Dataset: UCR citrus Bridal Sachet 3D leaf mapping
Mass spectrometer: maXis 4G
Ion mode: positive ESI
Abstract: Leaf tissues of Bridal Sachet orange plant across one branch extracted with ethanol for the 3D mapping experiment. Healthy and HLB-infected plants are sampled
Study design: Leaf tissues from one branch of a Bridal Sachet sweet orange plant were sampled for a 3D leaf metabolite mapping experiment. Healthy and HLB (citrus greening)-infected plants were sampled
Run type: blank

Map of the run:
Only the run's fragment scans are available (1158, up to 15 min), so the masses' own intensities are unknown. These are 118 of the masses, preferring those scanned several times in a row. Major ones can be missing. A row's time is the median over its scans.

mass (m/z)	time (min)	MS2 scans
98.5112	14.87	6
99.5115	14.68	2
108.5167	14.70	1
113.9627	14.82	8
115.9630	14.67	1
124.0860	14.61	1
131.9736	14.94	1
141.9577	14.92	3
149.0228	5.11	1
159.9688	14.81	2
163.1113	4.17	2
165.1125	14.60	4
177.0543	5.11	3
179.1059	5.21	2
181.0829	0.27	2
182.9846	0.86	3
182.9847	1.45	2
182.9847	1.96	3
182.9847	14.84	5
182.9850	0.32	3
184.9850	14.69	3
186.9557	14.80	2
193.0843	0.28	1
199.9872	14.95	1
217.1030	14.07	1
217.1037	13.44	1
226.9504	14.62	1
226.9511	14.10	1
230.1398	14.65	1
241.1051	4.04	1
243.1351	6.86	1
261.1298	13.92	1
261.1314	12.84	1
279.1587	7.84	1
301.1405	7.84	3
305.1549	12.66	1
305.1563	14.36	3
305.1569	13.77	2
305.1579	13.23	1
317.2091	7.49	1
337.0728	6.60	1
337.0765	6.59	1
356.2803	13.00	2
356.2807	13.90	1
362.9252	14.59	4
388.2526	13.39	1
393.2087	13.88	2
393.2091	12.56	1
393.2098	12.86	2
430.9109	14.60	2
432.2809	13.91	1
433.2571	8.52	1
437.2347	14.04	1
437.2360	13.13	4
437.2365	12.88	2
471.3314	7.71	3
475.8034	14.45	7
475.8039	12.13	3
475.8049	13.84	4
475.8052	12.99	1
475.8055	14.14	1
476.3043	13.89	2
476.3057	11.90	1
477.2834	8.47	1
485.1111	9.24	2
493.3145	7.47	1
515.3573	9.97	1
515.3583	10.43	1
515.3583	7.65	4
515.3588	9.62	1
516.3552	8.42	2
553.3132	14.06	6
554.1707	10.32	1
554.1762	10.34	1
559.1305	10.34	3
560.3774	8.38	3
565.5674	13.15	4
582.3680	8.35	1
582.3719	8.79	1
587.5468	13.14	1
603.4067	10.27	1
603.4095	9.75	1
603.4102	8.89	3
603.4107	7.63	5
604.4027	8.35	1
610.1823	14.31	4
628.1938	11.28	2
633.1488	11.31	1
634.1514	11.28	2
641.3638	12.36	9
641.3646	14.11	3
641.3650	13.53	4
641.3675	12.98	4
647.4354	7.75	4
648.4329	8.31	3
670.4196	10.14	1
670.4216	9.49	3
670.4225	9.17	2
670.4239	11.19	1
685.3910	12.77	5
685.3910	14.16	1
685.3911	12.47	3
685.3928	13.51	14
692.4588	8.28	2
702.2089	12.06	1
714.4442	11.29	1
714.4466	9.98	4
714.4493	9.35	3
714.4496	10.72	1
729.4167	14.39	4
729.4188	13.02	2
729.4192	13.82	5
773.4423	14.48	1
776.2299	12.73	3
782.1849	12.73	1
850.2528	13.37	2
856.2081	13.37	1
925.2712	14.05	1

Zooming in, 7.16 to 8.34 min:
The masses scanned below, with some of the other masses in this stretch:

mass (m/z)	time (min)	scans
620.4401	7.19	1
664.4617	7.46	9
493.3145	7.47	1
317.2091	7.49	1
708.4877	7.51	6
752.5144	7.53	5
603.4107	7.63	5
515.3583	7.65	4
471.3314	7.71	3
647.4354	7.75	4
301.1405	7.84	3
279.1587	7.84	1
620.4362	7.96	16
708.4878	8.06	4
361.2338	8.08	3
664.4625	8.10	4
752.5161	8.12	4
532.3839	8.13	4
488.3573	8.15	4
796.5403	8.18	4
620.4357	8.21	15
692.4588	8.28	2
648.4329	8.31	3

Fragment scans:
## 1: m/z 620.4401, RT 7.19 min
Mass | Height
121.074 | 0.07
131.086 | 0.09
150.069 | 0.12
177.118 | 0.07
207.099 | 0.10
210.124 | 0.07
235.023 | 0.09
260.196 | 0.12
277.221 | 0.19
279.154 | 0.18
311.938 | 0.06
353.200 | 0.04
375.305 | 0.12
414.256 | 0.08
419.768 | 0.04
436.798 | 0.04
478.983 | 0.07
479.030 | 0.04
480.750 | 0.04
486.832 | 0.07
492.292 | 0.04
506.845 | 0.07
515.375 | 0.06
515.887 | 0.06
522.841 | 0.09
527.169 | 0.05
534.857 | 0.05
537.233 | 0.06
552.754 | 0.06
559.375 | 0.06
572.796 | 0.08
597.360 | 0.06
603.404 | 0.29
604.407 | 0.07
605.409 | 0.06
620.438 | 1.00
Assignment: Best ion formula, uncertain: C32H62NO10+. A better scan would help confirm this.

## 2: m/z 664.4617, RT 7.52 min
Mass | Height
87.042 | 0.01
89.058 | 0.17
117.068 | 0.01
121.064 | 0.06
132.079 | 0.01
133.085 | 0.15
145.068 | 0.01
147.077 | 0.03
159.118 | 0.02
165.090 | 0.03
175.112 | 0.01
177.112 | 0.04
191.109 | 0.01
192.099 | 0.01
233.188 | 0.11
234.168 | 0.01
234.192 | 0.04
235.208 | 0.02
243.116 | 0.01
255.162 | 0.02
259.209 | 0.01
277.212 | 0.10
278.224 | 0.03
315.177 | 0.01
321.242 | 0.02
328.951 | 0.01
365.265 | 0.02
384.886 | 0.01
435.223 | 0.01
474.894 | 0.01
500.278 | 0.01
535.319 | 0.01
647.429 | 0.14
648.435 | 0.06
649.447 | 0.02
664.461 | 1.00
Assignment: Ion formula C34H66NO11+; adduct and structure open. Estimated probability 0.99. Likely class: Benzene and substituted derivatives.
Peak formulas, by exact mass: 89.058 = C4H9O2+ | 117.068 = C9H9+ | 121.064 = C8H9O+ | 133.085 = C6H13O3+ | 175.112 = C12H15O+ | 234.168 = C11H24NO4+ | 243.116 = C19H15+ | 315.177 = C16H27O6+ | 321.242 = C20H33O3+ | 365.265 = C22H37O4+ | 435.223 = C20H35O10+ | 647.429 = C34H63O11+ | 664.461 = C34H66NO11+ precursor

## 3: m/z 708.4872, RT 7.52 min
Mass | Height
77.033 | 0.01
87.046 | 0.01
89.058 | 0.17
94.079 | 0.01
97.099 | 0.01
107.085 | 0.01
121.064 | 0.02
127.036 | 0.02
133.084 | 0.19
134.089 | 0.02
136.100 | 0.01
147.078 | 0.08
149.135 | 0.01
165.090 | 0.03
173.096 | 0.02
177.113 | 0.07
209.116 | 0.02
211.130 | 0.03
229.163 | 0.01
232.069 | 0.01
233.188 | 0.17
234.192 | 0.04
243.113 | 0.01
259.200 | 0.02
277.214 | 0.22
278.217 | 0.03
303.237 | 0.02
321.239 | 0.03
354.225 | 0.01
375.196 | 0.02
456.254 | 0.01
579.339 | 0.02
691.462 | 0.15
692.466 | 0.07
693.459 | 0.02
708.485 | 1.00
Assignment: C36H70NO12+; most likely C36H66O12 as [M+NH4]+. No structure assigned. Estimated probability 0.94.
Peak formulas, by exact mass: 89.058 = C4H9O2+ | 97.099 = C7H13+ | 107.085 = C8H11+ | 121.064 = C8H9O+ | 173.096 = C12H13O+ | 209.116 = C12H17O3+ | 211.130 = C12H19O3+ | 277.214 = C18H29O2+ | 321.239 = C20H33O3+ | 354.225 = C19H32NO5+ | 375.196 = C25H27O3+ | 579.339 = C28H51O12+ | 691.462 = C36H67O12+ | 708.485 = C36H70NO12+ precursor
Ranked candidates for C36H66O12 [M+NH4]+: Octoxynol-11, CC(C)(C)CC(C)(C)c1ccc(OCCOCCOCCOCCOCCOCCOCCOCCOCCOCCOCCO)cc1: 0.51 | CCCCCCCCc1ccc(OCCOCCOCCOCCOCCOCCOCCOCCOCCOCCOCCO)cc1: 0.11 | other: 0.38

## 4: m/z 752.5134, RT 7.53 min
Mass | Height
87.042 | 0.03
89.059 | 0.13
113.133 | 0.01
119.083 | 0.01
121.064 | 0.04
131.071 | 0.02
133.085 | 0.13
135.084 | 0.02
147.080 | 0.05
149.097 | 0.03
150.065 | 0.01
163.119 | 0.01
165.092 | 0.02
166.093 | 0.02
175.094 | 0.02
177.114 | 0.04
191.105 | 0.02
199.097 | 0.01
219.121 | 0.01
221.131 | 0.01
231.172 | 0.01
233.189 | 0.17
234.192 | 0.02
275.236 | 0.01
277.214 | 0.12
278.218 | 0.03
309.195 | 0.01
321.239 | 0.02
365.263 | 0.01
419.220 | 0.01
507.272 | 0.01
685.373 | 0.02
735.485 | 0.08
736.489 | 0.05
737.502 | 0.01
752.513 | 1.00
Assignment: Ion formula C38H74NO13+; adduct and structure open. Estimated probability 0.99.
Peak formulas, by exact mass: 87.042 = C4H7O2+ | 89.059 = C4H9O2+ | 113.133 = C8H17+ | 121.064 = C8H9O+ | 131.071 = C6H11O3+ | 133.085 = C6H13O3+ | 147.080 = C10H11O+ | 175.094 = C8H15O4+ | 191.105 = C12H15O2+ | 199.097 = C10H15O4+ | 219.121 = C10H19O5+ | 221.131 = C17H17+ | 231.172 = C16H23O+ | 275.236 = C19H31O+ | 277.214 = C18H29O2+ | 321.239 = C20H33O3+ | 735.485 = C38H71O13+ | 752.513 = C38H74NO13+ precursor

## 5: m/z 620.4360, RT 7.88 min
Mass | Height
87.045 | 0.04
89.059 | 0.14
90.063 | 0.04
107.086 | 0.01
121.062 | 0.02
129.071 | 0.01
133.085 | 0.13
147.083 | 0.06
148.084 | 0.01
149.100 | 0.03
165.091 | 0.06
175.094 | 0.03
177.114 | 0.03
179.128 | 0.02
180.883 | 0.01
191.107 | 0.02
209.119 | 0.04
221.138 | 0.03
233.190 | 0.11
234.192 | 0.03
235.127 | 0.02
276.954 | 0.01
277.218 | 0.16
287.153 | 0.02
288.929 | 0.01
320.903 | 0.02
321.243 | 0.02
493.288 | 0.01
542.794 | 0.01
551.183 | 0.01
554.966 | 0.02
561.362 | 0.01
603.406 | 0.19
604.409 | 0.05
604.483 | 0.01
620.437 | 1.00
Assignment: Ion formula C32H62NO10+; adduct and structure open. Estimated probability 0.98.
Peak formulas, by exact mass: 87.045 = C4H7O2+ | 89.059 = C4H9O2+ | 107.086 = C8H11+ | 129.071 = C10H9+ | 133.085 = C6H13O3+ | 175.094 = C8H15O4+ | 179.128 = C8H19O4+ | 191.107 = C12H15O2+ | 221.138 = C10H21O5+ | 321.243 = C20H33O3+ | 561.362 = C29H53O10+ | 603.406 = C32H59O10+ | 620.437 = C32H62NO10+ precursor

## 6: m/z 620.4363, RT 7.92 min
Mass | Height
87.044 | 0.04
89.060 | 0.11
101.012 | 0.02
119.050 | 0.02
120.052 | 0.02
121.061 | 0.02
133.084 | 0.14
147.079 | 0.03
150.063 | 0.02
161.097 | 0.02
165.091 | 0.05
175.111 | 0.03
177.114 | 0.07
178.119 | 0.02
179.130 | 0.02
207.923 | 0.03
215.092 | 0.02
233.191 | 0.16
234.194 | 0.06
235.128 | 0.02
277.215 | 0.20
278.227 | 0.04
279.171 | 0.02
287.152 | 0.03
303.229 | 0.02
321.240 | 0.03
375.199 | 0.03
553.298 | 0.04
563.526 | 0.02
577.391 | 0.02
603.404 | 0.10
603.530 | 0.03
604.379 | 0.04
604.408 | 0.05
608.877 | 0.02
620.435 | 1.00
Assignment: Ion formula C32H62NO10+; adduct and structure open. Estimated probability 0.97.
Peak formulas, by exact mass: 87.044 = C4H7O2+ | 89.060 = C4H9O2+ | 119.050 = C8H7O+ | 133.084 = C6H13O3+ | 147.079 = C10H11O+ | 175.111 = C12H15O+ | 215.092 = C10H15O5+ | 277.215 = C18H29O2+ | 279.171 = C20H23O+ | 303.229 = C20H31O2+ | 321.240 = C20H33O3+ | 375.199 = C18H31O8+ | 577.391 = C30H57O10+ | 603.404 = C32H59O10+ | 620.435 = C32H62NO10+ precursor

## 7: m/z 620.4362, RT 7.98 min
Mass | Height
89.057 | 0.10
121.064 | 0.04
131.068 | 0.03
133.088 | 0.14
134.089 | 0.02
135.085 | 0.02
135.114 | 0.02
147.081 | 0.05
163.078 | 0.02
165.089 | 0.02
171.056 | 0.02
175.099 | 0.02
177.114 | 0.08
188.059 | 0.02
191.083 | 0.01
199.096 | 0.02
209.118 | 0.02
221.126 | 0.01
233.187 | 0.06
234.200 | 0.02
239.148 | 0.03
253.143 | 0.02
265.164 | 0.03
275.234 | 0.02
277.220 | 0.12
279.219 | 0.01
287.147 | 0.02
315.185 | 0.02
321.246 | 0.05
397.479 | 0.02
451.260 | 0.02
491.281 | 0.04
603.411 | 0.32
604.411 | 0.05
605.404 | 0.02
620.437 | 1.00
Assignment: Ion formula C32H62NO10+; adduct and structure open. Estimated probability 1.00. Likely class: Benzene and substituted derivatives.
Peak formulas, by exact mass: 121.064 = C8H9O+ | 131.068 = C6H11O3+ | 147.081 = C10H11O+ | 191.083 = C15H11+ | 199.096 = C10H15O4+ | 209.118 = C12H17O3+ | 239.148 = C10H23O6+ | 253.143 = C14H21O4+ | 265.164 = C12H25O6+ | 275.234 = C19H31O+ | 287.147 = C14H23O6+ | 491.281 = C24H43O10+ | 603.411 = C32H59O10+ | 620.437 = C32H62NO10+ precursor

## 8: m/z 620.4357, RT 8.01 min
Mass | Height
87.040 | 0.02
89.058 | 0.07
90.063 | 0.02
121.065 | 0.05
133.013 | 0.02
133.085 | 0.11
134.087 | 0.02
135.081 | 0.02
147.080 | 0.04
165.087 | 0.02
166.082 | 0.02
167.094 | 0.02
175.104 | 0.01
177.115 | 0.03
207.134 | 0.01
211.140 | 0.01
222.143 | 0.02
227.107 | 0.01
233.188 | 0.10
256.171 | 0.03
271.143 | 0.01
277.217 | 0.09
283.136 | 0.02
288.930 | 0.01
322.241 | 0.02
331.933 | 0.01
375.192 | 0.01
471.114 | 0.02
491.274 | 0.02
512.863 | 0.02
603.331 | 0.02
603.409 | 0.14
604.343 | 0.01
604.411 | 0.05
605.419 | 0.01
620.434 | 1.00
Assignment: Ion formula C32H62NO10+; adduct and structure open. Estimated probability 0.99. Likely class: Benzene and substituted derivatives.
Peak formulas, by exact mass: 121.065 = C8H9O+ | 133.013 = C4H5O5+ | 133.085 = C6H13O3+ | 135.081 = C9H11O+ | 147.080 = C10H11O+ | 227.107 = C15H15O2+ | 277.217 = C18H29O2+ | 283.136 = C11H23O8+ | 603.409 = C32H59O10+ | 620.434 = C32H62NO10+ precursor

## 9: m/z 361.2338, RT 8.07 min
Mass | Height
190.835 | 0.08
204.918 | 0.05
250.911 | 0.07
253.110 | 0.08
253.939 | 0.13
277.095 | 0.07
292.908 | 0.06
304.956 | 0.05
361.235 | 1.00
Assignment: Best ion formula, uncertain: C20H34NaO4+. A better scan would help confirm this.

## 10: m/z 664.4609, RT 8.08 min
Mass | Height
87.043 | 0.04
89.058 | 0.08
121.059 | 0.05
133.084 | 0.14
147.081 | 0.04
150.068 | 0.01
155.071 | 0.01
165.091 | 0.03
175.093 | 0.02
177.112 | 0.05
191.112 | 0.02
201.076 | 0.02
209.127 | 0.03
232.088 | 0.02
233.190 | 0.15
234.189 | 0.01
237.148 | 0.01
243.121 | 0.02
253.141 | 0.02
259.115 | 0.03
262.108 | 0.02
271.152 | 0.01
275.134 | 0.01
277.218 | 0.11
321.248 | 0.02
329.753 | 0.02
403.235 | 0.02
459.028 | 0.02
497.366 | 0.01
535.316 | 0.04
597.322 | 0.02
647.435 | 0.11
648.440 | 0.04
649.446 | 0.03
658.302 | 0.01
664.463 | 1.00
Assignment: [M+NH4]+ of C34H62O11; best candidate, uncertain: Oxtoxynol-10, CC(C)(C)CC(C)(C)c1ccc(OCCOCCOCCOCCOCCOCCOCCOCCOCCOCCO)cc1. Estimated probability 0.56. Likely class: Benzene and substituted derivatives.
Peak formulas, by exact mass: 87.043 = C4H7O2+ | 89.058 = C4H9O2+ | 133.084 = C6H13O3+ | 155.071 = C8H11O3+ | 201.076 = C9H13O5+ | 237.148 = C14H21O3+ | 243.121 = C12H19O5+ | 253.141 = C14H21O4+ | 259.115 = C12H19O6+ | 262.108 = C14H16NO4+ | 271.152 = C14H23O5+ | 277.218 = C18H29O2+ | 403.235 = C20H35O8+ | 497.366 = C25H53O9+ | 647.435 = C34H63O11+ | 664.463 = C34H66NO11+ precursor
Ranked candidates for C34H62O11 [M+NH4]+: Oxtoxynol-10, CC(C)(C)CC(C)(C)c1ccc(OCCOCCOCCOCCOCCOCCOCCOCCOCCOCCO)cc1: 0.56 | CCCCCCCCc1ccc(OCCOCCOCCOCCOCCOCCOCCOCCOCCOCCO)cc1: 0.10 | CCCCCC(C)(C)c1ccc(OCCOCCOCCOCCOCCOCCOCCOCCOCCOCCO)cc1: 0.04 | other: 0.30

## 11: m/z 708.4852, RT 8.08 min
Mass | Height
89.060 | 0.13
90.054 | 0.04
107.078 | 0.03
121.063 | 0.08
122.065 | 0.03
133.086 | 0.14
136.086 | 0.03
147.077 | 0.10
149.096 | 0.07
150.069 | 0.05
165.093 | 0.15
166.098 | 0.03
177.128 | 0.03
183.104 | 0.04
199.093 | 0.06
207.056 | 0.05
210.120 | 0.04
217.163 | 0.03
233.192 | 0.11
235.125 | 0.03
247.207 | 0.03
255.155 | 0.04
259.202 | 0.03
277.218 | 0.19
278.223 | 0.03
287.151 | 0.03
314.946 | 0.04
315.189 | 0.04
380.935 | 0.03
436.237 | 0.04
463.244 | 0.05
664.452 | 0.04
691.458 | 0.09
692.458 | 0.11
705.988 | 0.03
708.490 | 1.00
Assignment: Ion formula C36H70NO12+; adduct and structure open. A better scan would help confirm this.

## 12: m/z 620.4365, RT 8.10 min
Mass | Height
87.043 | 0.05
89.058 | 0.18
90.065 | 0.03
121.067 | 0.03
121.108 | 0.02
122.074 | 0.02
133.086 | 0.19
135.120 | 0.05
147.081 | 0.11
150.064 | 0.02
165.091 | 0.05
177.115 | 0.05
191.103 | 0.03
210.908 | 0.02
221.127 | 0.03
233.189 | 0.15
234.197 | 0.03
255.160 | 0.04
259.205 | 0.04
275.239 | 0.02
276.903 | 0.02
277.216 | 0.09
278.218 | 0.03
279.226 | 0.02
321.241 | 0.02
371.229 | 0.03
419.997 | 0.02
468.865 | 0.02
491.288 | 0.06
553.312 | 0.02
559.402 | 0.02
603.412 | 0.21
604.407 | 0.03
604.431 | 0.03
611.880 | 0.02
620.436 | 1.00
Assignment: Ion formula C32H62NO10+; adduct and structure open. Estimated probability 0.98.
Peak formulas, by exact mass: 87.043 = C4H7O2+ | 89.058 = C4H9O2+ | 133.086 = C6H13O3+ | 147.081 = C10H11O+ | 255.160 = C14H23O4+ | 259.205 = C18H27O+ | 277.216 = C18H29O2+ | 321.241 = C20H33O3+ | 603.412 = C32H59O10+ | 604.407 = C31H58NO10+ | 620.436 = C32H62NO10+ precursor

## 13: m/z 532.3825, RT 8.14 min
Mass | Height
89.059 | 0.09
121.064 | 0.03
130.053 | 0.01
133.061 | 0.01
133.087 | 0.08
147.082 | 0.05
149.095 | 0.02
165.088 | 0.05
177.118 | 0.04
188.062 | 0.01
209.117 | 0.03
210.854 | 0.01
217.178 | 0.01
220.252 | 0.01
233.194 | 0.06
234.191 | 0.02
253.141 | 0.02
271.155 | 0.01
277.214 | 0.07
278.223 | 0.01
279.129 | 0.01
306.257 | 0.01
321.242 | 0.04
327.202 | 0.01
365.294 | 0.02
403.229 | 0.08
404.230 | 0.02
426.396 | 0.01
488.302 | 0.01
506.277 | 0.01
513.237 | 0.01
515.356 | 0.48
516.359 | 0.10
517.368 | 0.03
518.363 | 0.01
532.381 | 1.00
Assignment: Likely CC(C)(C)CC(C)(C)c1ccc(OCCOCCOCCOCCOCCOCCOCCO)cc1 (C28H50O8, [M+NH4]+). Estimated probability 0.74. Likely class: Benzene and substituted derivatives.
Peak formulas, by exact mass: 121.064 = C8H9O+ | 209.117 = C12H17O3+ | 277.214 = C18H29O2+ (*CCOCCOc1ccc(C(C)(C)CC(C)(C)C)cc1) | 403.229 = C20H35O8+ (*c1ccc(OCCOCCOCCOCCOCCOCCOCCO)cc1) | 515.356 = C28H51O8+ | 532.381 = C28H54NO8+ precursor
Ranked candidates for C28H50O8 [M+NH4]+: CC(C)(C)CC(C)(C)c1ccc(OCCOCCOCCOCCOCCOCCOCCO)cc1: 0.74 | CCCCCC(C)(C)c1ccc(OCCOCCOCCOCCOCCOCCOCCO)cc1: 0.04 | other: 0.22

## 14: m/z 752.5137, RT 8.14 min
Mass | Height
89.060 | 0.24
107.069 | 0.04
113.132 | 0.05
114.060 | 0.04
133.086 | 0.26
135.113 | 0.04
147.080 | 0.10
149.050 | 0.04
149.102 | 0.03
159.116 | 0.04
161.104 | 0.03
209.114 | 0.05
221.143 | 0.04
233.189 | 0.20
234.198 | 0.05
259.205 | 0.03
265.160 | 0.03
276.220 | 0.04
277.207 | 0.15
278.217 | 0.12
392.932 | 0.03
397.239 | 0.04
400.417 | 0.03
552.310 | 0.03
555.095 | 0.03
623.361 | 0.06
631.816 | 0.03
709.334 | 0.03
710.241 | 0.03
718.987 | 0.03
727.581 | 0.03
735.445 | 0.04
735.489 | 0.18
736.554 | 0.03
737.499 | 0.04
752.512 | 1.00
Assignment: Best ion formula, uncertain: C38H74NO13+. Estimated probability 0.57.
Peak formulas, by exact mass: 89.060 = C4H9O2+ | 107.069 = C4H11O3+ | 113.132 = C8H17+ | 133.086 = C6H13O3+ | 147.080 = C10H11O+ | 159.116 = C12H15+ | 259.205 = C18H27O+ | 265.160 = C19H21O+ | 400.417 = C25H54NO2+ | 623.361 = C30H55O13+ | 735.489 = C38H71O13+ | 752.512 = C38H74NO13+ precursor

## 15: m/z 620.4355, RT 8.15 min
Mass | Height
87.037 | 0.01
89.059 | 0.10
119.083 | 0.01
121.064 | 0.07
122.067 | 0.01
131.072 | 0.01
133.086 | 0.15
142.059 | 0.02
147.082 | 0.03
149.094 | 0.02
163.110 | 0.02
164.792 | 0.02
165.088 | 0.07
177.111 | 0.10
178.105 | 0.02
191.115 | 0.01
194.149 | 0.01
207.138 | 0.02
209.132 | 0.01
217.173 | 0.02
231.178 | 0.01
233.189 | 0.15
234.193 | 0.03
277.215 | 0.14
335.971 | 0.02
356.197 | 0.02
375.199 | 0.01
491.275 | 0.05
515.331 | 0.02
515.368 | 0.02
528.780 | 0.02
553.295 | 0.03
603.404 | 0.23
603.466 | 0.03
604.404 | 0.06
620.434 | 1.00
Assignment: Ion formula C32H62NO10+; adduct and structure open. Estimated probability 0.94. Likely class: Phenol ethers.
Peak formulas, by exact mass: 89.059 = C4H9O2+ | 121.064 = C8H9O+ | 133.086 = C6H13O3+ | 149.094 = C10H13O+ | 163.110 = C11H15O+ | 207.138 = C13H19O2+ | 209.132 = C16H17+ | 277.215 = C18H29O2+ | 375.199 = C18H31O8+ | 603.404 = C32H59O10+ | 604.404 = C31H58NO10+ | 620.434 = C32H62NO10+ precursor

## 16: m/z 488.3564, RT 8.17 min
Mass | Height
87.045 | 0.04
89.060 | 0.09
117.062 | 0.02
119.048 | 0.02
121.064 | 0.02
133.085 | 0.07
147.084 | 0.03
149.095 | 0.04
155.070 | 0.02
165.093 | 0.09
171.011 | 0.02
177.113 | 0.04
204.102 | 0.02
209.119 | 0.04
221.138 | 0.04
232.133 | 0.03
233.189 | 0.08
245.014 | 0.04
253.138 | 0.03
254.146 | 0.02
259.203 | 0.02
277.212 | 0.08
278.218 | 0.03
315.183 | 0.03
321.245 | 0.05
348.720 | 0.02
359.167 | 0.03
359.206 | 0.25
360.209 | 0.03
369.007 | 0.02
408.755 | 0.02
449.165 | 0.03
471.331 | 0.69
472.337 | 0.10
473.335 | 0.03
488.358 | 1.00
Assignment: C26H50NO7+; most likely C26H46O7 as [M+NH4]+. No structure assigned. Estimated probability 0.92. Likely class: Benzene and substituted derivatives. A better scan would help confirm this.
Peak formulas, by exact mass: 87.045 = C4H7O2+ | 149.095 = C10H13O+ | 232.133 = C14H18NO2+ | 359.206 = C18H31O7+ | 471.331 = C26H47O7+ | 488.358 = C26H50NO7+ precursor
Ranked candidates for C26H46O7 [M+NH4]+: CC(C)(C)CC(C)(C)c1ccc(OCCOCCOCCOCCOCCOCCO)cc1: 0.47 | other: 0.53

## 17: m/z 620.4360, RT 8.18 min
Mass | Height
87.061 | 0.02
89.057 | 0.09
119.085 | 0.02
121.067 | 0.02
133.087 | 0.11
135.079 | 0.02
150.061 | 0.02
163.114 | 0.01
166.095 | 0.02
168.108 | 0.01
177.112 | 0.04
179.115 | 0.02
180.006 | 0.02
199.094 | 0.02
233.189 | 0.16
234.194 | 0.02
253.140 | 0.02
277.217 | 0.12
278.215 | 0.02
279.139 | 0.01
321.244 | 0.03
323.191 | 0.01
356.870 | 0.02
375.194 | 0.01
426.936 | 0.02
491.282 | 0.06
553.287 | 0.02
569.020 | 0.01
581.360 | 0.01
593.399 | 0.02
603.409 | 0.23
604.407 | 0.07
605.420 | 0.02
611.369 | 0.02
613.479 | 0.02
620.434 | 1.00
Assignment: Ion formula C32H62NO10+; adduct and structure open. Estimated probability 0.99. Likely class: Benzene and substituted derivatives.
Peak formulas, by exact mass: 119.085 = C9H11+ | 133.087 = C6H13O3+ | 135.079 = C9H11O+ | 253.140 = C14H21O4+ | 277.217 = C18H29O2+ | 279.139 = C19H19O2+ | 491.282 = C24H43O10+ | 603.409 = C32H59O10+ | 604.407 = C31H58NO10+ | 620.434 = C32H62NO10+ precursor

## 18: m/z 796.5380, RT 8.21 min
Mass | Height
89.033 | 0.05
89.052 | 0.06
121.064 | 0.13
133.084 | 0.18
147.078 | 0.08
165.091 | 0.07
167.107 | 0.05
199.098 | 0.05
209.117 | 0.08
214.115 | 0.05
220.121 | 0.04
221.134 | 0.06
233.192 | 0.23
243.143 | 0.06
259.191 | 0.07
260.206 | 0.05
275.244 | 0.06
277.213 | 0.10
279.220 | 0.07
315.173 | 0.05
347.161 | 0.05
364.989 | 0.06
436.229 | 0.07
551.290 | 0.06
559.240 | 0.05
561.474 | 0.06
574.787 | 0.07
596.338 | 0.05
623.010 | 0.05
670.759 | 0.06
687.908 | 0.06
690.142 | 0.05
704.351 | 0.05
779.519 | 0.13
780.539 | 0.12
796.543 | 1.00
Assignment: Best ion formula, uncertain: C40H78NO14+. A better scan would help confirm this.

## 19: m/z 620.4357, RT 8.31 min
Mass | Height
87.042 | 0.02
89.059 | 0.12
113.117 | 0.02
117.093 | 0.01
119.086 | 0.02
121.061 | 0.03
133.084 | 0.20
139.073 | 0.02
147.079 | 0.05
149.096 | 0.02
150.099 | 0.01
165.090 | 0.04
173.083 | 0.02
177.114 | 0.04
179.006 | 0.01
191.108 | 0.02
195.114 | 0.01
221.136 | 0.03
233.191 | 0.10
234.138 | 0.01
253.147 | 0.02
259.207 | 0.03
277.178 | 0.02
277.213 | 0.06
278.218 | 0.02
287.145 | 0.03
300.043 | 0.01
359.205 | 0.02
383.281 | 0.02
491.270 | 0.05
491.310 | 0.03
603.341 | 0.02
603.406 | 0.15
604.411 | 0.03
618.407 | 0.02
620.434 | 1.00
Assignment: Ion formula C32H62NO10+; adduct and structure open. Estimated probability 0.97.
Peak formulas, by exact mass: 89.059 = C4H9O2+ | 119.086 = C9H11+ | 133.084 = C6H13O3+ | 147.079 = C10H11O+ | 149.096 = C10H13O+ | 195.114 = C15H15+ | 221.136 = C10H21O5+ | 259.207 = C18H27O+ | 277.178 = C17H25O3+ | 277.213 = C18H29O2+ | 287.145 = C14H23O6+ | 359.205 = C18H31O7+ | 383.281 = C22H39O5+ | 603.406 = C32H59O10+ | 620.434 = C32H62NO10+ precursor

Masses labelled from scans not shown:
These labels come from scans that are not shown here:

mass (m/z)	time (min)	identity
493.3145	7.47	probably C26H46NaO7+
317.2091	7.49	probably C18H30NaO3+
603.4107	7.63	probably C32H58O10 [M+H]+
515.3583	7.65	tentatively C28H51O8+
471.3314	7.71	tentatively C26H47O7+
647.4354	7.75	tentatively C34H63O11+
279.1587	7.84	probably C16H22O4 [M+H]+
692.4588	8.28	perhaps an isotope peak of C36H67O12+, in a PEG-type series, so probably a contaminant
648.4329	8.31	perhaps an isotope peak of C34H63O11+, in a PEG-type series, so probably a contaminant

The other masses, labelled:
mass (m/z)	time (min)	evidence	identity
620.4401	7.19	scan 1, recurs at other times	tentatively C32H62NO10+ (perhaps background, or a peak's tail)
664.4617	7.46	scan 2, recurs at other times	C34H66NO11+ (perhaps background, or a peak's tail)
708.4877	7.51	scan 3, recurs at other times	probably C36H66O12 [M+NH4]+ (perhaps background, or a peak's tail)
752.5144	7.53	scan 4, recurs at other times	C38H74NO13+ (perhaps background, or a peak's tail)
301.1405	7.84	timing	probably [M+Na]+ of the molecule that gives 279.1587 (C16H22O4)
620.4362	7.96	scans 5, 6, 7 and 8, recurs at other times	C32H62NO10+ (perhaps background, or a peak's tail)
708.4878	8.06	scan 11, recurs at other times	probably C36H70NO12+ (perhaps background, or a peak's tail)
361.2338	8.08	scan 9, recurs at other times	tentatively C20H34NaO4+ (perhaps background, or a peak's tail)
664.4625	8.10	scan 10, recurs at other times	tentatively Oxtoxynol-10, C34H62O11 [M+NH4]+, usually a lab contaminant (perhaps background, or a peak's tail)
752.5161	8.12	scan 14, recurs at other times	tentatively C38H74NO13+ (perhaps background, or a peak's tail)
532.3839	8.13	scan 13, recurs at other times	likely CC(C)(C)CC(C)(C)c1ccc(OCCOCCOCCOCCOCCOCCOCCO)cc1, C28H50O8 [M+NH4]+, usually a lab contaminant (perhaps background, or a peak's tail)
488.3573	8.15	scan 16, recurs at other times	probably C26H46O7 [M+NH4]+ (perhaps background, or a peak's tail)
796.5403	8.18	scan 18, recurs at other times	tentatively C40H78NO14+ (perhaps background, or a peak's tail)
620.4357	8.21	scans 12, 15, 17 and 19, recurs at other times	C32H62NO10+ (perhaps background, or a peak's tail)

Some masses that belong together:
- At 7.84 min, 2 masses probably come from one molecule, C16H22O4: 279.1587 [M+H]+ and 301.1405 [M+Na]+.